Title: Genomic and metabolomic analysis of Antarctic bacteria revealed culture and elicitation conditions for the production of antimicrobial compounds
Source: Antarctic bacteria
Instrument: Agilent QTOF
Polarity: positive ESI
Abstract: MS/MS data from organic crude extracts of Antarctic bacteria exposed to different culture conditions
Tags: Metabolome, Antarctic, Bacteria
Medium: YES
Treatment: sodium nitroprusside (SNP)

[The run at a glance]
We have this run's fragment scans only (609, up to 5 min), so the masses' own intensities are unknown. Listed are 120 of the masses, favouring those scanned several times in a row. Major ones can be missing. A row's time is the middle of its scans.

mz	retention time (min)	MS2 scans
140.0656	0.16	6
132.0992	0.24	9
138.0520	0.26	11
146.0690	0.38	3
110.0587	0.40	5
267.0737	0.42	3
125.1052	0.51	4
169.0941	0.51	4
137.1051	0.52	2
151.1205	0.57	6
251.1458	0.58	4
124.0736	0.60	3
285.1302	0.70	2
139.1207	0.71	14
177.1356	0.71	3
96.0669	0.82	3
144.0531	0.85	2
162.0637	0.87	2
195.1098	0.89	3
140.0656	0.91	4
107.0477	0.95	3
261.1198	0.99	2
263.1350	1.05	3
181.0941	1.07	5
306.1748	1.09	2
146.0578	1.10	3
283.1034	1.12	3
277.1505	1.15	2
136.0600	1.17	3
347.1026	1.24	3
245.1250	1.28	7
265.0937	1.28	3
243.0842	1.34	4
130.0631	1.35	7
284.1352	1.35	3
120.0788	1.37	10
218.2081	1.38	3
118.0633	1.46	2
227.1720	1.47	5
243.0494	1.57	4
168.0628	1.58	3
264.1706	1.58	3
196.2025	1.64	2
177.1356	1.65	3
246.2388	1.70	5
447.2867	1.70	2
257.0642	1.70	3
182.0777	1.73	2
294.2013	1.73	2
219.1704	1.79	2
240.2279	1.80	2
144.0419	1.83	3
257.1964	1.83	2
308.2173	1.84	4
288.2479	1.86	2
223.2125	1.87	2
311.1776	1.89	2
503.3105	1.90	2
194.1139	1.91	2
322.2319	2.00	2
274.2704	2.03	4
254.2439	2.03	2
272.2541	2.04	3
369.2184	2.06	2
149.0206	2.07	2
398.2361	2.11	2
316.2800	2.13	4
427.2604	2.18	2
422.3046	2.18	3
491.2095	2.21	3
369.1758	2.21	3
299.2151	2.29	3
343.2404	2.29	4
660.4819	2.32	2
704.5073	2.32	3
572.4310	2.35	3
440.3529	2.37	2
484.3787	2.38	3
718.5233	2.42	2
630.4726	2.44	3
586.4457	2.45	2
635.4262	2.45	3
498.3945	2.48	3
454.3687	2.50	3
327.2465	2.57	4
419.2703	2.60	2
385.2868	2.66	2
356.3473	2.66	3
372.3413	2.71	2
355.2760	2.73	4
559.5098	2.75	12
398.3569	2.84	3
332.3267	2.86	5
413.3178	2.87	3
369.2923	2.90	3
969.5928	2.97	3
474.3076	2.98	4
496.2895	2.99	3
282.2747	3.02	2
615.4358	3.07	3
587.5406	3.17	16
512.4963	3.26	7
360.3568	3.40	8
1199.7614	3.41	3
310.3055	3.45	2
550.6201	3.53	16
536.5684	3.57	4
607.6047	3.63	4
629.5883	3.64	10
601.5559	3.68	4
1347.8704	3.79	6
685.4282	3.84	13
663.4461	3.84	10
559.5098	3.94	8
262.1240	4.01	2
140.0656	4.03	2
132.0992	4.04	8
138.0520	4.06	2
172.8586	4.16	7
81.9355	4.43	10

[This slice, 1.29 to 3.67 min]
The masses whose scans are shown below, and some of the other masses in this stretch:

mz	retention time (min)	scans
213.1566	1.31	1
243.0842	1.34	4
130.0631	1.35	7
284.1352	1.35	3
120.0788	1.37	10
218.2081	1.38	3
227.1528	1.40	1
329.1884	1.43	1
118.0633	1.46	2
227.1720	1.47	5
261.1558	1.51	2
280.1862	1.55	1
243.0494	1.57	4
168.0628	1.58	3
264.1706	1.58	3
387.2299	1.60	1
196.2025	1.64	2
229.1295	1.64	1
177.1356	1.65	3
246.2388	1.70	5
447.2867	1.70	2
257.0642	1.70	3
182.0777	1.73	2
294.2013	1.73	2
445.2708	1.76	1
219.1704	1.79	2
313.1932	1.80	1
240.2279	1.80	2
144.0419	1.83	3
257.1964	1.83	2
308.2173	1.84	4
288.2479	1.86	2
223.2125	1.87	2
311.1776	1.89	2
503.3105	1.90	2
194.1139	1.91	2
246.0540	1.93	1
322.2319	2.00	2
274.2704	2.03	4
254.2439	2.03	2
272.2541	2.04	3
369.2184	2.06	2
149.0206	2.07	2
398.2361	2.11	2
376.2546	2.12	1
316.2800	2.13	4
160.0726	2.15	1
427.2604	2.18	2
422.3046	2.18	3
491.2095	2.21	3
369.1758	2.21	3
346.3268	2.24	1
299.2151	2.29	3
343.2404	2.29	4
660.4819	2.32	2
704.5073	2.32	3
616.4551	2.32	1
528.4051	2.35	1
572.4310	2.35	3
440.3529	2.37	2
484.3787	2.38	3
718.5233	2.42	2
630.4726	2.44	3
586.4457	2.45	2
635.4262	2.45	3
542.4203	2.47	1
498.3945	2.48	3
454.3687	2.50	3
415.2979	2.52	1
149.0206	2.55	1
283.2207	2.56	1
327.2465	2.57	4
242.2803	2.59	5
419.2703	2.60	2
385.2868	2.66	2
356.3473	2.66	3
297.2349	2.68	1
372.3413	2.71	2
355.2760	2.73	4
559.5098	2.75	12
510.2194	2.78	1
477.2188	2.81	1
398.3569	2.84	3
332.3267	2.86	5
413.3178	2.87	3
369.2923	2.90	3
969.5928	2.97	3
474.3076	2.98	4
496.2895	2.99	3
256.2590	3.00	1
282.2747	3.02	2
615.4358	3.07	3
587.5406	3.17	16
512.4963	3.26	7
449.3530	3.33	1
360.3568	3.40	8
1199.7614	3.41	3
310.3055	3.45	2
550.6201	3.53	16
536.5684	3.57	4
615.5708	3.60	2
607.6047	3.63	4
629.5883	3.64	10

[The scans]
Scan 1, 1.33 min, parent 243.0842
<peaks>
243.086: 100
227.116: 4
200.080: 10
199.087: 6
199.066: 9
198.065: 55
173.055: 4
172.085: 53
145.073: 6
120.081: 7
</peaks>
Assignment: [M+H]+ of C12H10N4O2, probably lumichrome, Cc1cc2nc3[nH]c(=O)[nH]c(=O)c3nc2cc1C. (p = 0.90). Class: Pteridines and derivatives.
Possible structures for C12H10N4O2 [M+H]+ (probability):
- 90% lumichrome, Cc1cc2nc3[nH]c(=O)[nH]c(=O)c3nc2cc1C
- 10% something else
Fragment ions:
- 243.086: C12H11N4O2+ precursor
- 200.080: C11H10N3O+ (loss of HNCO)
- 198.065: C11H8N3O+ (loss of CH3NO)
- 172.085: C10H10N3+ (loss of C2HNO2)

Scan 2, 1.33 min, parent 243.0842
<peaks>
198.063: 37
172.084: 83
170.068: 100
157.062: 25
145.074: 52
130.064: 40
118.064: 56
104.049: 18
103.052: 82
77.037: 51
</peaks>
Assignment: Tentatively lumichrome, Cc1cc2nc3[nH]c(=O)[nH]c(=O)c3nc2cc1C (C12H10N4O2, [M+H]+). (p = 0.63).
Possible structures for C12H10N4O2 [M+H]+ (probability):
- 63% lumichrome, Cc1cc2nc3[nH]c(=O)[nH]c(=O)c3nc2cc1C
- 8% 8,9-dimethyl-1H-pyrimido[5,4-c]cinnoline-2,4-dione, Cc1cc2nnc3c(=O)[nH]c(=O)[nH]c3c2cc1C
- 5% Cc1cc2nc3[nH]c(=O)c(=O)[nH]c3nc2cc1C
- 5% 6,9-dimethyl-1H-benzo[g]pteridine-2,4-dione, Cc1ccc(C)c2nc3c(=O)[nH]c(=O)[nH]c3nc12
- 19% something else
Fragment ions:
- 130.064: C9H8N+ (loss of C3H3N3O2)
- 118.064: C8H8N+ (loss of C4H3N3O2)
- 104.049: C7H6N+ (loss of C5H5N3O2)
- 103.052: C8H7+ (loss of C4H4N4O2)
- 77.037: C6H5+ (loss of C6H6N4O2)

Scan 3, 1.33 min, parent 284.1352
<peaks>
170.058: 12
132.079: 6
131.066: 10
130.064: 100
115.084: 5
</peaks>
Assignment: cyclo(L-Trp-L-Pro), O=C1NC(Cc2c[nH]c3ccccc23)C(=O)N2CCCC12 or a close isomer (C16H17N3O2, [M+H]+). (p = 0.97).
Fragment ions:
- 170.058: C11H8NO+ (loss of C5H10N2O)
- 130.064: C9H8N+ (loss of C7H10N2O2)

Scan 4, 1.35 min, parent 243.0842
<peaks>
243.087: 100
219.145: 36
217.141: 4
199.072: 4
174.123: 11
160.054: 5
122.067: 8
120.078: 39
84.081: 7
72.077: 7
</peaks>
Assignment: Ion formula C12H11N4O2+; adduct and structure open. A better scan would help confirm this.

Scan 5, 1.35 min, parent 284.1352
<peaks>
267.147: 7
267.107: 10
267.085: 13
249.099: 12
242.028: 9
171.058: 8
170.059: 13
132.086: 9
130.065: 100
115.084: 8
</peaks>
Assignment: [M+H]+ of C16H17N3O2; a weak lead is cyclo(L-Trp-L-Pro), O=C1NC(Cc2c[nH]c3ccccc23)C(=O)N2CCCC12 or something close to it. A better scan would help confirm this. (p = 0.52).
Possible structures for C16H17N3O2 [M+H]+ (probability):
- 23% cyclo(L-Trp-L-Pro), O=C1NC(Cc2c[nH]c3ccccc23)C(=O)N2CCCC12
- 77% something else
Fragment ions:
- 249.099: C16H13N2O+ (loss of H2O + NH3)
- 170.059: C11H8NO+ (loss of C5H10N2O)
- 130.065: C9H8N+ (loss of C7H10N2O2)

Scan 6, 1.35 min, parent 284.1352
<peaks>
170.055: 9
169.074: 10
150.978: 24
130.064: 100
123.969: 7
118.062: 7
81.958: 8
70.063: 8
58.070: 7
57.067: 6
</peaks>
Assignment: cyclo(L-Trp-L-Pro), O=C1NC(Cc2c[nH]c3ccccc23)C(=O)N2CCCC12 or a close isomer (C16H17N3O2, [M+H]+). A better scan would help confirm this. (p = 0.90).
Fragment ions:
- 169.074: C11H9N2+ (loss of C5H9NO2)
- 130.064: C9H8N+ (loss of C7H10N2O2)
- 118.062: C3H8N3O2+ (loss of C13H10)
- 70.063: C4H8N+

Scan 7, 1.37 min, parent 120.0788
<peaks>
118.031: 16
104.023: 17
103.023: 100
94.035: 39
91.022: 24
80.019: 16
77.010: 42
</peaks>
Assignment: Ion formula probably C6H11NNa+. Another ion of the same compound would help confirm this.

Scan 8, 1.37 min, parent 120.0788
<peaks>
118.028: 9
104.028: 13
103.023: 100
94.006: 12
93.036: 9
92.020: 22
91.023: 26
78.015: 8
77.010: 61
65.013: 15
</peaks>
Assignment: Ion formula probably C6H11NNa+. Another ion of the same compound would help confirm this. Some main peaks are unassigned, so the spectrum may be mixed.

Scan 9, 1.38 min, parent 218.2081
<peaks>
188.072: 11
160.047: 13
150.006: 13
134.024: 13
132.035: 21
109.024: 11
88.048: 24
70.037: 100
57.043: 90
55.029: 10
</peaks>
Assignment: Not annotated.

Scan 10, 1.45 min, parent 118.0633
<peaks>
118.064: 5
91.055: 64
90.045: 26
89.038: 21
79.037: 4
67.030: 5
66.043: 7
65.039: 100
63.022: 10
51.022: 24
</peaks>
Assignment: Ion formula C8H8N+; adduct and structure open. (p = 1.00). Class: Indoles and derivatives.
Fragment ions:
- 118.064: C8H8N+ precursor
- 91.055: C7H7+ (loss of HCN)
- 89.038: C7H5+ (loss of CH3N)
- 65.039: C5H5+ (loss of C3H3N)
- 63.022: C5H3+ (loss of C3H5N)
- 51.022: C4H3+ (loss of C4H5N)

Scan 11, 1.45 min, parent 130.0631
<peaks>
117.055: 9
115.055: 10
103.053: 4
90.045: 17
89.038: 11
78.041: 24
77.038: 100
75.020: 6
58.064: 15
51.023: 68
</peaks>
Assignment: Low-mass fragments fit 51.023 C4H3+.

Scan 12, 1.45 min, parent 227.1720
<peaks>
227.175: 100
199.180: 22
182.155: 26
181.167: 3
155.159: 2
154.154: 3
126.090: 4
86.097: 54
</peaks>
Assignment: Likely formula C12H22N2O2 ([M+H]+, ion C12H23N2O2+). (p = 0.95). Class: Carboxylic acids and derivatives.
Possible structures for C12H22N2O2 [M+H]+ (probability):
- 51% Cyclo(L-leucyl-leucyl), CC(C)CC1NC(=O)C(CC(C)C)NC1=O
- 4% Cyclo-(Leu-Ile), CCC(C)C1N=C(O)C(CC(C)C)N=C1O
- 45% something else
Fragment ions:
- 227.175: C12H23N2O2+ precursor
- 199.180: C11H23N2O+ (loss of CO)
- 182.155: C11H20NO+ (loss of CH3NO)
- 126.090: C7H12NO+ (loss of C5H11NO)
- 86.097: C5H12N+ (loss of C7H11NO2)

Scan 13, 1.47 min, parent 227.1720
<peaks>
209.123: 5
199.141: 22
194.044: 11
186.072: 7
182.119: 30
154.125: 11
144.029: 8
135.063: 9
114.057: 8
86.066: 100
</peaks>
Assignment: Ion formula probably C12H23N2O2+. A better scan would help confirm this.

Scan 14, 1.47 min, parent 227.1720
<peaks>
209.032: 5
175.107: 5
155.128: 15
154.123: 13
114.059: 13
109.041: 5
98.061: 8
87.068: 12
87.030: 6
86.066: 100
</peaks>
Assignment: Ion formula probably C12H23N2O2+. A better scan would help confirm this. Some main peaks are unassigned, so the spectrum may be mixed.

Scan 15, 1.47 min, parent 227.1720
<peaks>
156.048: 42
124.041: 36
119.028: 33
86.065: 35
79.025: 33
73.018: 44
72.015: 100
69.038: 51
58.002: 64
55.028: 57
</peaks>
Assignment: Ion formula probably C12H23N2O2+. A better scan would help confirm this. Some main peaks are unassigned, so the spectrum may be mixed.

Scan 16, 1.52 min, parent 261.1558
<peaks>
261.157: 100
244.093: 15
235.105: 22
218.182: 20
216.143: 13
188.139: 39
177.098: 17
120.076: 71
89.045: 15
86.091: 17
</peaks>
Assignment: Ion formula probably C15H21N2O2+. A better scan would help confirm this. Some main peaks are unassigned, so the spectrum may be mixed.

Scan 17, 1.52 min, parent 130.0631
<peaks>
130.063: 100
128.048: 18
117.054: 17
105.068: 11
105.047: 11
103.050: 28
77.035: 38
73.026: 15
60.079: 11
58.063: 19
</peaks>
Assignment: Low-mass fragments fit 117.054 C5H9O3+.

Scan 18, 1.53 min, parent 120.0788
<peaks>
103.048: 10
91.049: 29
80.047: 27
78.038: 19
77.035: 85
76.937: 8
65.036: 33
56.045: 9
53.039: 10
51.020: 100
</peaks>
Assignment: Low-mass fragments fit 53.039 C4H5+.

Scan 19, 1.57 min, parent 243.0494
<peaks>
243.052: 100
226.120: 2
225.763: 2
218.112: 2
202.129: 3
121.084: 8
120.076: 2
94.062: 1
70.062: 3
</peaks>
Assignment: Ion formula probably C14H8N2NaO+. Another ion of the same compound would help confirm this.

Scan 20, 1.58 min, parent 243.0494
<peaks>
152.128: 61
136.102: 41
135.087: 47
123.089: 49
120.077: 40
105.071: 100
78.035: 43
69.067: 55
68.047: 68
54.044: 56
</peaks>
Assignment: Ion formula probably C14H8N2NaO+. Another ion of the same compound would help confirm this. Some main peaks are unassigned, so the spectrum may be mixed.

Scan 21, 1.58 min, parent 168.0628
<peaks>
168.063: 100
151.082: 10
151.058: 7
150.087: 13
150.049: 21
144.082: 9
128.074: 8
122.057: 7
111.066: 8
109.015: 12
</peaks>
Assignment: Ion formula probably C6H11NNaO3+. A better scan would help confirm this.

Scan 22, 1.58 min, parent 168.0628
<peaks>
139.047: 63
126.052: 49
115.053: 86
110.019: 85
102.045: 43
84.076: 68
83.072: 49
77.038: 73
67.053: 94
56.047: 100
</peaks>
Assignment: Ion formula probably C6H11NNaO3+. A better scan would help confirm this.

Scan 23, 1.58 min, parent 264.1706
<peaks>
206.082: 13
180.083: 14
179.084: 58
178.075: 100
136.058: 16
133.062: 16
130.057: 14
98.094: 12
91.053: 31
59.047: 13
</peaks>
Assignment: Not annotated.

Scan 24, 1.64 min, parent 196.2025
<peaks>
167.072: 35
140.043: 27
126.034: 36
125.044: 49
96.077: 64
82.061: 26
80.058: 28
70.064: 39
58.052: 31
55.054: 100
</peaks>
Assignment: Not annotated.

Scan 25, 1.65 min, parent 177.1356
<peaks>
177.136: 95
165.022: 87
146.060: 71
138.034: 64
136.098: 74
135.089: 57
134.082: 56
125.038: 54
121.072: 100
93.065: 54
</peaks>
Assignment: Mass differences fit C3H6 to 135.089, C4H8 to 121.072.

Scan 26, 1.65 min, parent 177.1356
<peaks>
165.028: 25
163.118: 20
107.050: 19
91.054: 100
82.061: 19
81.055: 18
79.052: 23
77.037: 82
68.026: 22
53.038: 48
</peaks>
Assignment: Not annotated.

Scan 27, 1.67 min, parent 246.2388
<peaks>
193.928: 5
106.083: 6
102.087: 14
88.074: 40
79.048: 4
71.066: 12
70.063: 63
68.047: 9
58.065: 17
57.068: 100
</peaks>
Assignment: Low-mass fragments fit 88.074 C4H10NO+, 57.068 C4H9+.

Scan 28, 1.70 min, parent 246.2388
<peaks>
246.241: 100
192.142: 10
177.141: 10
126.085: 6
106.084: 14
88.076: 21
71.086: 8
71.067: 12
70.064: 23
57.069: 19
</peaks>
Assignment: Not annotated.

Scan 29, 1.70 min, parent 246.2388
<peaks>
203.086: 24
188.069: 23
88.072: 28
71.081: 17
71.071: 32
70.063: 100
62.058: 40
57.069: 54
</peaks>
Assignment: No confident match or formula.

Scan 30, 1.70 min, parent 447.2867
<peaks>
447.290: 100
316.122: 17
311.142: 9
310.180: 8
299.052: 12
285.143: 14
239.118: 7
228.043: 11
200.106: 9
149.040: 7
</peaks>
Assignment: Ion formula probably C21H44NaO8+. Another ion of the same compound would help confirm this.

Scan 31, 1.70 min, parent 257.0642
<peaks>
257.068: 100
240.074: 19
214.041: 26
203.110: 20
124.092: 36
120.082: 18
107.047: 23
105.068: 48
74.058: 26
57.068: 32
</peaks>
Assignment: Low-mass fragments fit 74.058 C3H8NO+.

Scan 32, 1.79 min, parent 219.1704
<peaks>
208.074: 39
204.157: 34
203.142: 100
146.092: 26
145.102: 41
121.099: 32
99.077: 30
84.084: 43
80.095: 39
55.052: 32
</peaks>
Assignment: Low-mass fragments fit 55.052 C4H7+.

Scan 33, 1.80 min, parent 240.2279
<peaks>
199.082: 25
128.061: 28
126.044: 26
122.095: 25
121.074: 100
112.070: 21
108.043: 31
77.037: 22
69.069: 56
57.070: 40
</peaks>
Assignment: No annotation.

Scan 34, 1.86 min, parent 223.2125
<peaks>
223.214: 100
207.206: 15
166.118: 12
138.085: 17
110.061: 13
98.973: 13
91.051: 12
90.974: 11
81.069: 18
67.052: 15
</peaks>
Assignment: Unassigned.

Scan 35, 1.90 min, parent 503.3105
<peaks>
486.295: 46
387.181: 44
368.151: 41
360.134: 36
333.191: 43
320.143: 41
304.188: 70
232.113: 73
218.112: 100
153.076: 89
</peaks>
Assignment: Not annotated.

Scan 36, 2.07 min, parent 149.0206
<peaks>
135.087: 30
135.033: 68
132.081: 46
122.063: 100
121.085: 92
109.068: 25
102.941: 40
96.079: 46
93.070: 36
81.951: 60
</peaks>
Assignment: Ion formula probably C6H6NaO3+. Another ion of the same compound would help confirm this.

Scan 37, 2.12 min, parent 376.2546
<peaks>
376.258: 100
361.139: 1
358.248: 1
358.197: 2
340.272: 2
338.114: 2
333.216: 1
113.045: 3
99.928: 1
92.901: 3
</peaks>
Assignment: Ion formula probably C21H34N3O3+. A better scan would help confirm this.

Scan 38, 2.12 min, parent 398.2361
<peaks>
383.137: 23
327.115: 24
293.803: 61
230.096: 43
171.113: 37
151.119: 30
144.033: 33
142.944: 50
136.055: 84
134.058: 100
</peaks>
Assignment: Ion formula C21H33N3NaO3+; adduct and structure open. Another ion of the same compound would help confirm this.

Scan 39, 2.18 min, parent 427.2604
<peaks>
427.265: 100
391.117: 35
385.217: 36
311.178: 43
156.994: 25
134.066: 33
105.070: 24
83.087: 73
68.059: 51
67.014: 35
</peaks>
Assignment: Ion formula probably C21H40NaO7+. A better scan would help confirm this.

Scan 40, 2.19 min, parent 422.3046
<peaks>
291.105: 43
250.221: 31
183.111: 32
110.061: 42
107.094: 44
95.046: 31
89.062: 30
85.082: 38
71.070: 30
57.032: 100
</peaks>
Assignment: Low-mass fragments fit 110.061 C6H8NO+, 57.032 C3H5O+.

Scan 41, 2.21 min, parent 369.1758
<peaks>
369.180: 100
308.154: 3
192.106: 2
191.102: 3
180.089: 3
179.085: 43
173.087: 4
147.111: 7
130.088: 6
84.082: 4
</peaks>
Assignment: Likely formula C21H24N2O4 ([M+H]+, ion C21H25N2O4+). (p = 0.96). Class: Fluorenes.
Possible structures for C21H24N2O4 [M+H]+ (probability):
- 36% Fmoc-Lys-OH, NCCCCC(NC(=O)OCC1c2ccccc2-c2ccccc21)C(=O)O
- 15% NC(CCCCNC(=O)OCC1c2ccccc2-c2ccccc21)C(=O)O
- 49% something else
Fragment ions:
- 369.180: C21H25N2O4+ precursor
- 191.102: C7H15N2O4+ (loss of C14H10)
- 179.085: C14H11+ (loss of C7H14N2O4)
- 84.082: C5H10N+

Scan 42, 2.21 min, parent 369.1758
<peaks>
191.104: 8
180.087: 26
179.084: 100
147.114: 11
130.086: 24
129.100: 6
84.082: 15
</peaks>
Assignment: Ion formula C21H25N2O4+; adduct and structure open. A better scan would help confirm this. (p = 0.98).
Fragment ions:
- 191.104: C7H15N2O4+ (loss of C14H10)
- 179.084: C14H11+ (loss of C7H14N2O4)
- 147.114: C6H15N2O2+
- 130.086: C6H12NO2+
- 84.082: C5H10N+

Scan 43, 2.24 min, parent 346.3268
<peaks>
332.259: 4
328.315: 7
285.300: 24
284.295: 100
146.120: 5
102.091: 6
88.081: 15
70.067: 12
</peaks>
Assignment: Ion formula C20H44NO3+; adduct and structure open. A better scan would help confirm this. (p = 0.90).
Possible structures (probability):
- 7% 2-[2-(2-hydroxyethoxy)ethyl-tetradecylamino]ethanol, CCCCCCCCCCCCCCN(CCO)CCOCCO as [M+H]+
- 3% 15-hydroxyicosanoic acid, CCCCCC(O)CCCCCCCCCCCCCC(=O)O as [M+NH4]+
- 90% something else
Fragment ions:
- 284.295: C18H38NO+ (loss of C2H6O2)
- 102.091: C5H12NO+

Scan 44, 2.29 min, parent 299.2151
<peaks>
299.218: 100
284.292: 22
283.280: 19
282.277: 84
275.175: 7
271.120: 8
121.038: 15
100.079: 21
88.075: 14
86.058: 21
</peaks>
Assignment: Low-mass fragments fit 88.075 C4H10NO+.

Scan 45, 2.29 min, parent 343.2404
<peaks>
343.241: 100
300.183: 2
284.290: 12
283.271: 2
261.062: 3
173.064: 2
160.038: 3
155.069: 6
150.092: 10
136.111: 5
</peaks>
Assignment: Ion formula C17H36NaO5+; adduct and structure open. Another ion of the same compound would help confirm this.

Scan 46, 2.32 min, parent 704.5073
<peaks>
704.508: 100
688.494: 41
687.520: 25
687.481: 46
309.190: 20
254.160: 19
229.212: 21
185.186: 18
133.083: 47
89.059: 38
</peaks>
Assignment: Ion formula probably C34H74NO13+. A better scan would help confirm this.

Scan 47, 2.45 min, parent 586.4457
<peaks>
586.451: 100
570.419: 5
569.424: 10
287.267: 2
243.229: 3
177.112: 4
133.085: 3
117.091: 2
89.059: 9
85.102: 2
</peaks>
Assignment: Ion formula C29H64NO10+; adduct and structure open. (p = 0.95).
Fragment ions:
- 586.451: C29H64NO10+ precursor
- 570.419: C28H60NO10+ (loss of CH4)
- 569.424: C29H61O10+ (loss of NH3)
- 243.229: C15H31O2+
- 177.112: C8H17O4+
- 133.085: C6H13O3+
- 117.091: C6H13O2+
- 89.059: C4H9O2+
- 85.102: C6H13+

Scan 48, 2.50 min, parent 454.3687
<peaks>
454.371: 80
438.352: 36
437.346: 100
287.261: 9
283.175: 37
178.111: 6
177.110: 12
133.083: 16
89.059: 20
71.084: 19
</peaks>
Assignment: Likely formula C23H48O7 ([M+NH4]+, ion C23H52NO7+). (p = 0.97).
Possible structures for C23H48O7 [M+NH4]+ (probability):
- 50% CCCCCCCCCCCOCCOCCOCCOCCOCCOCCO
- 50% something else
Fragment ions:
- 454.371: C23H52NO7+ precursor
- 437.346: C23H49O7+ (loss of NH3)
- 283.175: C12H27O7+ (loss of C11H25N)
- 177.110: C8H17O4+
- 89.059: C4H9O2+
- 71.084: C5H11+

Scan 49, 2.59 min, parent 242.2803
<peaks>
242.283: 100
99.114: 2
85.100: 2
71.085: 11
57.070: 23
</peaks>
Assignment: Ion formula C16H36N+; adduct and structure open. (p = 0.92).
Fragment ions:
- 242.283: C16H36N+ precursor
- 85.100: C6H13+ (loss of C10H23N)
- 71.085: C5H11+ (loss of C11H25N)
- 57.070: C4H9+ (loss of C12H27N)

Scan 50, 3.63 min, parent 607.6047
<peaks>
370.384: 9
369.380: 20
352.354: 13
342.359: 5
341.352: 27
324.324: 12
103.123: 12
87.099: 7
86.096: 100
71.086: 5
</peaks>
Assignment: Likely formula C39H78N2O2 ([M+H]+, ion C39H79N2O2+). A better scan would help confirm this. (p = 0.83).
Possible structures for C39H78N2O2 [M+H]+ (probability):
- 15% CCCCCCCCCCCCCCCCCC(=O)NCCCCCNC(=O)CCCCCCCCCCCCCCC (in silico)
- 85% something else
Fragment ions:
- 369.380: C23H49N2O+
- 352.354: C23H46NO+
- 341.352: C21H45N2O+
- 324.324: C21H42NO+
- 103.123: C5H15N2+
- 86.096: C5H12N+
- 71.086: C5H11+

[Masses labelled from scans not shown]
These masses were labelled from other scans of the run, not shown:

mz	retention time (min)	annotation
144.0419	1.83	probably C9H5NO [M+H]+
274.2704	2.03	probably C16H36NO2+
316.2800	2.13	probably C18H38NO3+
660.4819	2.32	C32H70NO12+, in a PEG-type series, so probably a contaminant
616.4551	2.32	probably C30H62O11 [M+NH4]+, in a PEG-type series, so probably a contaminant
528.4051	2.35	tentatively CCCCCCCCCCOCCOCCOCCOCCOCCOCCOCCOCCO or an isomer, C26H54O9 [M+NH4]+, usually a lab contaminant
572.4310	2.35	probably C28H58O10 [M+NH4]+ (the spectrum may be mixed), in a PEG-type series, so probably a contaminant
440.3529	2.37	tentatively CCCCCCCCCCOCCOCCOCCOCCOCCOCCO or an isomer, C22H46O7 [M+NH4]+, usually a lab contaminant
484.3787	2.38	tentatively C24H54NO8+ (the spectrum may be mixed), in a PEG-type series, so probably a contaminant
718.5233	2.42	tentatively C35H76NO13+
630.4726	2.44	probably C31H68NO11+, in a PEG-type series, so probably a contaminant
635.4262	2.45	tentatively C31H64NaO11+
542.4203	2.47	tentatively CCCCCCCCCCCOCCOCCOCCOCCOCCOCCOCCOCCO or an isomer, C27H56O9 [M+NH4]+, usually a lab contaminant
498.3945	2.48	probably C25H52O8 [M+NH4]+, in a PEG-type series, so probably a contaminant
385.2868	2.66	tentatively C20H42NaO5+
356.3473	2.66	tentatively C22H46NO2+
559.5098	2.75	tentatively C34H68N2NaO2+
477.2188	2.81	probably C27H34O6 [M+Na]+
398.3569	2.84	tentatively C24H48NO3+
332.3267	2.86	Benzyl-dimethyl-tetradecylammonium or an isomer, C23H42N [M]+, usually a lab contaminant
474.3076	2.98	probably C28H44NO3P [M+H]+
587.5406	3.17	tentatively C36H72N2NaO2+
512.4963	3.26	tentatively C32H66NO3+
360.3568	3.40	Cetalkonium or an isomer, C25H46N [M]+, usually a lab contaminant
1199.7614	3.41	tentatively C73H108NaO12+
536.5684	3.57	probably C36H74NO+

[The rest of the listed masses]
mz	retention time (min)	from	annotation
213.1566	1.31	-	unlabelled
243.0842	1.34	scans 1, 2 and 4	likely lumichrome, C12H10N4O2 [M+H]+
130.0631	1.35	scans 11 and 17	unlabelled
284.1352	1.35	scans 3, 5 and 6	cyclo(L-Trp-L-Pro) or an isomer, C16H17N3O2 [M+H]+
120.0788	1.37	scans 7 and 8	tentatively C6H11NNa+
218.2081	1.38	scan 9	unlabelled
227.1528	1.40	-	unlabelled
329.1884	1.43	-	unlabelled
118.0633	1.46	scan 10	C8H8N+
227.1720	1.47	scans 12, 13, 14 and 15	probably C12H22N2O2 [M+H]+
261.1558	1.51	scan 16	tentatively C15H21N2O2+ (the spectrum may be mixed)
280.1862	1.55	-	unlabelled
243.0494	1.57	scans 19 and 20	tentatively C14H8N2NaO+
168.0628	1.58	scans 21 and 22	tentatively C6H11NNaO3+
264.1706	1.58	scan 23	unlabelled
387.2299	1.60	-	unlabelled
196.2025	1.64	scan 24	unlabelled
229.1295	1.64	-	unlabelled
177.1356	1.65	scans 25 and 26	unlabelled
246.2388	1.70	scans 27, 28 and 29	unlabelled
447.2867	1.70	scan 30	tentatively C21H44NaO8+
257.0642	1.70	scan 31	unlabelled
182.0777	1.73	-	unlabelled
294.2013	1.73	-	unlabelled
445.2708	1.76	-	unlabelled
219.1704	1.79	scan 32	unlabelled
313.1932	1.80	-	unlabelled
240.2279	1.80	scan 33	unlabelled
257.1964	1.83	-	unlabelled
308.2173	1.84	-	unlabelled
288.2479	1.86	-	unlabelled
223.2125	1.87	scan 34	unlabelled
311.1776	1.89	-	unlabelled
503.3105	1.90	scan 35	unlabelled
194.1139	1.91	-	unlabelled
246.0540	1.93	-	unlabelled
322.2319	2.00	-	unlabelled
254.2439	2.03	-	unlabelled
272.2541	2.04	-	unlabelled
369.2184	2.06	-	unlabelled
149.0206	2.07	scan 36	tentatively C6H6NaO3+
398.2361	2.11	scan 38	probably C21H33N3NaO3+
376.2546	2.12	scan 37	tentatively C21H34N3O3+
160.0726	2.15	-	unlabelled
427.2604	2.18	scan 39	tentatively C21H40NaO7+
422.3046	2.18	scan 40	unlabelled
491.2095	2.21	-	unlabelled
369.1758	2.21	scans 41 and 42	probably C21H24N2O4 [M+H]+
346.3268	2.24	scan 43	probably C20H44NO3+
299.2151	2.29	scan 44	unlabelled
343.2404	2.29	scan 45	probably C17H36NaO5+
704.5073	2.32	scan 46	tentatively C34H74NO13+, in a PEG-type series, so probably a contaminant
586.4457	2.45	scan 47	C29H64NO10+, in a PEG-type series, so probably a contaminant
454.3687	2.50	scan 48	probably C23H48O7 [M+NH4]+, in a PEG-type series, so probably a contaminant
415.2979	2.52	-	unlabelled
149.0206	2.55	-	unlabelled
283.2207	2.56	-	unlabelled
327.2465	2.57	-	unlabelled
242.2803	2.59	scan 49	C16H36N+
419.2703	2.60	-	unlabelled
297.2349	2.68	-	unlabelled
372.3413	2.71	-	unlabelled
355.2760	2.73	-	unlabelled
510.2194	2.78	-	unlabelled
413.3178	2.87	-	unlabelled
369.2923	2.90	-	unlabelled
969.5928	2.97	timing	probably [2M+Na]+ of the molecule that gives 474.3076 (C28H44NO3P)
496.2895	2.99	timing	probably [M+Na]+ of the molecule that gives 474.3076 (C28H44NO3P)
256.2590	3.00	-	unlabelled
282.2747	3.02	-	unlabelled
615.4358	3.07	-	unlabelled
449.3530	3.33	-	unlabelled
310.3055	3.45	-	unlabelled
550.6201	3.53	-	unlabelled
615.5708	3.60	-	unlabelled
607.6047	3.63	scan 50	probably C39H78N2O2 [M+H]+
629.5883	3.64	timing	probably [M+Na]+ of the molecule that gives 607.6047 (C39H78N2O2)

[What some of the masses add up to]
- At 2.98 min, 3 masses probably come from one molecule, C28H44NO3P: 474.3076 [M+H]+, 496.2895 [M+Na]+ and 969.5928 [2M+Na]+.
- At 3.63 min, 2 masses probably come from one molecule, C39H78N2O2: 607.6047 [M+H]+ and 629.5883 [M+Na]+.